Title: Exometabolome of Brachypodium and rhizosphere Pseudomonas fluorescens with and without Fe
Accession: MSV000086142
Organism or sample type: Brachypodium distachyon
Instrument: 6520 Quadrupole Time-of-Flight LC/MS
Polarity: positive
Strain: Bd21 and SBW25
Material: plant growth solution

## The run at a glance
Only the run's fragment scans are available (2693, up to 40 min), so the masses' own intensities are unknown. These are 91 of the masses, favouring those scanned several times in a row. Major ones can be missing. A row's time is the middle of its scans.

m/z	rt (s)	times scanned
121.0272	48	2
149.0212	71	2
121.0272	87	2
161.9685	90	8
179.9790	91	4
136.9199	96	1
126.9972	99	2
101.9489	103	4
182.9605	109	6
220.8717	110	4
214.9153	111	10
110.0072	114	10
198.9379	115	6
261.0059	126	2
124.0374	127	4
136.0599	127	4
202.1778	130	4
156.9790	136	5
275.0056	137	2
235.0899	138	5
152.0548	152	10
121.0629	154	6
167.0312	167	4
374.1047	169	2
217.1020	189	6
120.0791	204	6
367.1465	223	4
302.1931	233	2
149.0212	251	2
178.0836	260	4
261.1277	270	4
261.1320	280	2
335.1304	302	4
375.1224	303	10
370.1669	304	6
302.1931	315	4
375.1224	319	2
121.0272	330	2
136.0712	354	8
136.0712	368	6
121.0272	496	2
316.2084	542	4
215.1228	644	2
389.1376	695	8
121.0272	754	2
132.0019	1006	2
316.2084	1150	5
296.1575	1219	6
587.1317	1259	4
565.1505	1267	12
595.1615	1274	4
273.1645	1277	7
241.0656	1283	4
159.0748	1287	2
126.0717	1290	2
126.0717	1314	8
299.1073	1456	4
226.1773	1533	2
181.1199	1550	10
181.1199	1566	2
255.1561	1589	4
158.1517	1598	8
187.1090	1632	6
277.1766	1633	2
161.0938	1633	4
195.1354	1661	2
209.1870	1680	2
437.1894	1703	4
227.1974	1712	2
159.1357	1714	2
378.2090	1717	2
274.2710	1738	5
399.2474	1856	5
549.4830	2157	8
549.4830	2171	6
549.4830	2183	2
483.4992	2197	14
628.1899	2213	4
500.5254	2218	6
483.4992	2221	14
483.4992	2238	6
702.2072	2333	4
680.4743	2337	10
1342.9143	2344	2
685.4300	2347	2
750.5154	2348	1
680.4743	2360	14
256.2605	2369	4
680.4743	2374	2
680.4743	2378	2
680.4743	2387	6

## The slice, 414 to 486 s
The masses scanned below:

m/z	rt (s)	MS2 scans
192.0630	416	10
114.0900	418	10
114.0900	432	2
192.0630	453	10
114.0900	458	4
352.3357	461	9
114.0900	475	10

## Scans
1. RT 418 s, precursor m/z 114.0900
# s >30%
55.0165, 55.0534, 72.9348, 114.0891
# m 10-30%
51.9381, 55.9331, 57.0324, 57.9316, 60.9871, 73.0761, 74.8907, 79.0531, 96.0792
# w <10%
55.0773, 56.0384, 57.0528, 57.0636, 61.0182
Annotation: Composition C6H12NO+; not identified further.
Candidates for C6H11NO [M+H]+, with the chance of each: Caprolactam, OC1=NCCCCC1, p=11%; other, p=89%
Fragment ions: 55.0165 = C3H3O+ (loss of C3H9N); 55.0534 = C4H7+ (loss of C2H5NO); 57.0324 = C3H5O+ (loss of C3H7N); 79.0531 = C6H7+ (loss of H2O + NH3); 96.0792 = C6H10N+ (loss of H2O); 114.0891 = precursor

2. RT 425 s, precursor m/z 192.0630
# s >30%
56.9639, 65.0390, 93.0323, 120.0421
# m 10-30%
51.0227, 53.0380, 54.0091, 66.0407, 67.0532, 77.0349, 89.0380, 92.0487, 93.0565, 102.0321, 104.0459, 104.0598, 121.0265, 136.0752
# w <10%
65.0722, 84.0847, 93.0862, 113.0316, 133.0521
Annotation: Likely formula C10H9NO3 ([M+H]+, ion C10H10NO3+). This scan alone may not settle the call.
Fragment ions: 51.0227 = C4H3+; 53.0380 = C4H5+; 65.0390 = C5H5+; 67.0532 = C5H7+; 89.0380 = C7H5+; 92.0487 = C6H6N+; 93.0323 = C6H5O+ (loss of C4H5NO2); 93.0565 = C6H7N+•; 102.0321 = C7H4N+ (loss of C3H6O3); 121.0265 = C7H5O2+ (loss of C3H5NO); 136.0752 = C8H10NO+ (loss of C2O2)

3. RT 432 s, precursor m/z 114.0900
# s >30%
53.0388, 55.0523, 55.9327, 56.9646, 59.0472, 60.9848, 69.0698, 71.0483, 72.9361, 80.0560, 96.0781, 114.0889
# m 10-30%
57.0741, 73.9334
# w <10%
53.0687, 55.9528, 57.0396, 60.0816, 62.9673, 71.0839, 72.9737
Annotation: Ion formula probably C6H12NO+. Some main peaks are unassigned, so the spectrum may be mixed.

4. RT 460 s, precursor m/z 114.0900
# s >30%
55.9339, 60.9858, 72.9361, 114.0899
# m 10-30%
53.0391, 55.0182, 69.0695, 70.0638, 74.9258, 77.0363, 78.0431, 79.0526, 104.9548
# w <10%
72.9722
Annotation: Composition C6H12NO+; not identified further. This scan alone may not settle the call. Some main peaks are unassigned, so the spectrum may be mixed.

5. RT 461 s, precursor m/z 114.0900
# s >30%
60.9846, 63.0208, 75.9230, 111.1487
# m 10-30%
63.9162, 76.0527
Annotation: Ion formula probably C6H12NO+. This scan alone may not settle the call. Some main peaks are unassigned, so the spectrum may be mixed.

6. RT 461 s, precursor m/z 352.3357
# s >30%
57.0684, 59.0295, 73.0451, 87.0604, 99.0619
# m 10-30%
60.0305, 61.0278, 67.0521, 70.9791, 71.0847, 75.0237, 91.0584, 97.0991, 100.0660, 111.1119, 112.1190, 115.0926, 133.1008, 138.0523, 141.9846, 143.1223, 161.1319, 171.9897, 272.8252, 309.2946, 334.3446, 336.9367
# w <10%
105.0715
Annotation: Fragments with one fitting formula: 133.1008 C10H13+, 71.0847 C5H11+, 61.0278 C2H5O2+, 57.0684 C4H9+.

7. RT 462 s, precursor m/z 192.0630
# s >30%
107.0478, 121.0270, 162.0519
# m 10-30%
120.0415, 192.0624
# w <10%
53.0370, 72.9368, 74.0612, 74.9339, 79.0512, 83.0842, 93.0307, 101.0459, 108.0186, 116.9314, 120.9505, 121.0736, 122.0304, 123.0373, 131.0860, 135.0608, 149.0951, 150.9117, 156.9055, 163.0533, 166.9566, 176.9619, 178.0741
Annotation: Ion formula probably C10H10NO3+.
Fragment ions: 107.0478 = C7H7O+ (loss of C3H3NO2); 121.0270 = C7H5O2+ (loss of C3H5NO); 192.0624 = precursor

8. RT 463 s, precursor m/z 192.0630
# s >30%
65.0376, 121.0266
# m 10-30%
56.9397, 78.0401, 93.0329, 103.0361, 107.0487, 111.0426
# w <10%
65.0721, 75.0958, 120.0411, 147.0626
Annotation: Ion formula probably C10H10NO3+. This scan alone may not settle the call.
Fragment ions: 65.0376 = C5H5+; 93.0329 = C6H5O+ (loss of C4H5NO2); 107.0487 = C7H7O+ (loss of C3H3NO2); 111.0426 = C6H7O2+ (loss of C4H3NO); 121.0266 = C7H5O2+ (loss of C3H5NO)

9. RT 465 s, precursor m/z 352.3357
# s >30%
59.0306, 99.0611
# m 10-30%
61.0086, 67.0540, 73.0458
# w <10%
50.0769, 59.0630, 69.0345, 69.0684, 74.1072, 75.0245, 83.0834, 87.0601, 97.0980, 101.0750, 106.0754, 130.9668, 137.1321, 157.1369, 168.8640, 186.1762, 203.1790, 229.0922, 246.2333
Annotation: Fragments with one fitting formula: 137.1321 C10H17+, 69.0684 C5H9+, 67.0540 C5H7+.

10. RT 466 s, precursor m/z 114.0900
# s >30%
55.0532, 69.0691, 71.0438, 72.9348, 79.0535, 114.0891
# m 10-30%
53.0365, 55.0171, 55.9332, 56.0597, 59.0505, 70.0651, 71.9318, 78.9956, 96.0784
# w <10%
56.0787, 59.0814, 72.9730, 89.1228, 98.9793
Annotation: Likely formula C6H11NO ([M+H]+, ion C6H12NO+).

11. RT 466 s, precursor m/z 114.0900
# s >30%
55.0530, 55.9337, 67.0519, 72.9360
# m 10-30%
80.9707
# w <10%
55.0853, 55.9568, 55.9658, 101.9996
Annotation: Composition C6H12NO+; not identified further. This scan alone may not settle the call. Some main peaks are unassigned, so the spectrum may be mixed.

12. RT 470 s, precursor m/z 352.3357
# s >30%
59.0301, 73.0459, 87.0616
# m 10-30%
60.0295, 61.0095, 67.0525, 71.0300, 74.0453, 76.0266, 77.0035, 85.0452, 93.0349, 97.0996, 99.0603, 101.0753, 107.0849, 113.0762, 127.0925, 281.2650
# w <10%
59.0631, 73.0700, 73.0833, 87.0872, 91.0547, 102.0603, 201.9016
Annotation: Fragments with one fitting formula: 107.0849 C8H11+, 97.0996 C7H13+.

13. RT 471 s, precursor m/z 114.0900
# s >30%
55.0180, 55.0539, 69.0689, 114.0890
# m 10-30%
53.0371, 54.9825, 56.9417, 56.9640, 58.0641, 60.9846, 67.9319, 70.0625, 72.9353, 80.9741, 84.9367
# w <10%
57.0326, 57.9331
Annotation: Likely formula C6H11NO ([M+H]+, ion C6H12NO+).
Candidates for C6H11NO [M+H]+, with the chance of each: Caprolactam, OC1=NCCCCC1, p=11%; 3-amino-2,2-dimethylcyclobutan-1-one, CC1(C)C(=O)CC1N, p=3%; other, p=86%
Fragment ions: 53.0371 = C4H5+ (loss of C2H7NO); 55.0180 = C3H3O+ (loss of C3H9N); 55.0539 = C4H7+ (loss of C2H5NO); 57.0326 = C3H5O+ (loss of C3H7N); 58.0641 = C3H8N+ (loss of C3H4O); 69.0689 = C5H9+ (loss of CH3NO)

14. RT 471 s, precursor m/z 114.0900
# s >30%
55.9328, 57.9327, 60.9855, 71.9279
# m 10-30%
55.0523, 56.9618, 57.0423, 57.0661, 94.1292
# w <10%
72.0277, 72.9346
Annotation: Composition C6H12NO+; not identified further. This scan alone may not settle the call. Some main peaks are unassigned, so the spectrum may be mixed.

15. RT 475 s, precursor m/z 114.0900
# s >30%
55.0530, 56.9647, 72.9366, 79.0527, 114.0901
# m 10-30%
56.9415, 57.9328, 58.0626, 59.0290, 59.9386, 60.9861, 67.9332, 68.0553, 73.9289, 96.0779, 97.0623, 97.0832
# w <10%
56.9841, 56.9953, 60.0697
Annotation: Ion formula probably C6H12NO+. Some main peaks are unassigned, so the spectrum may be mixed.

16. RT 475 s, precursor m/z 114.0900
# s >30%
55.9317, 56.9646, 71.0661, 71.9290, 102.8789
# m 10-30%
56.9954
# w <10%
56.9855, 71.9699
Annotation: Ion formula probably C6H12NO+. This scan alone may not settle the call. Some main peaks are unassigned, so the spectrum may be mixed.

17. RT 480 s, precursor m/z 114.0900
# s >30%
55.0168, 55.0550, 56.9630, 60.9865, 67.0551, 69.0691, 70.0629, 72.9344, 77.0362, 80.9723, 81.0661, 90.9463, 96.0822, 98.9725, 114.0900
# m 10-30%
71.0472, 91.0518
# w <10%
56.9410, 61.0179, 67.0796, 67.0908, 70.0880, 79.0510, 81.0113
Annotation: Composition C6H12NO+; not identified further. This scan alone may not settle the call. Some main peaks are unassigned, so the spectrum may be mixed.

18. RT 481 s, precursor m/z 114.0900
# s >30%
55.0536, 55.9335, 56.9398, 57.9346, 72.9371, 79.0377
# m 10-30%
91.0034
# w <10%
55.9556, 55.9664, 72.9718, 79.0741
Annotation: Ion formula probably C6H12NO+. This scan alone may not settle the call. Some main peaks are unassigned, so the spectrum may be mixed.

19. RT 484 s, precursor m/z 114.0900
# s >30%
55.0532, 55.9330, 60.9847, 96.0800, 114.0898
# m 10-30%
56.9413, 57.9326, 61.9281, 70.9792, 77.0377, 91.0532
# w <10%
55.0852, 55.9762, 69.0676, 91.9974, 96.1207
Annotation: Ion formula probably C6H12NO+. Some main peaks are unassigned, so the spectrum may be mixed.

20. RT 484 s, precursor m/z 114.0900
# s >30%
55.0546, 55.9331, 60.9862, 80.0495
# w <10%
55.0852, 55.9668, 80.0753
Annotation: Composition C6H12NO+; not identified further. This scan alone may not settle the call. Some main peaks are unassigned, so the spectrum may be mixed.

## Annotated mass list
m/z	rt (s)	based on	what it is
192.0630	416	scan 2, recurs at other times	probably C10H9NO3 [M+H]+ (perhaps background, or a peak's tail)
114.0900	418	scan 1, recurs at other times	C6H12NO+ (perhaps background, or a peak's tail)
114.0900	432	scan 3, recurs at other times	tentatively C6H12NO+ (the spectrum may be mixed) (perhaps background, or a peak's tail)
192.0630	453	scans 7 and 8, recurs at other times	tentatively C10H10NO3+ (perhaps background, or a peak's tail)
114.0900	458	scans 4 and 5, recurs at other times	probably C6H12NO+ (the spectrum may be mixed) (perhaps background, or a peak's tail)
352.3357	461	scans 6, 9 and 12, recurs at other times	not assigned (perhaps background, or a peak's tail)
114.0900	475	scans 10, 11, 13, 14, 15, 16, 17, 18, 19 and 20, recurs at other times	probably C6H11NO [M+H]+ (perhaps background, or a peak's tail)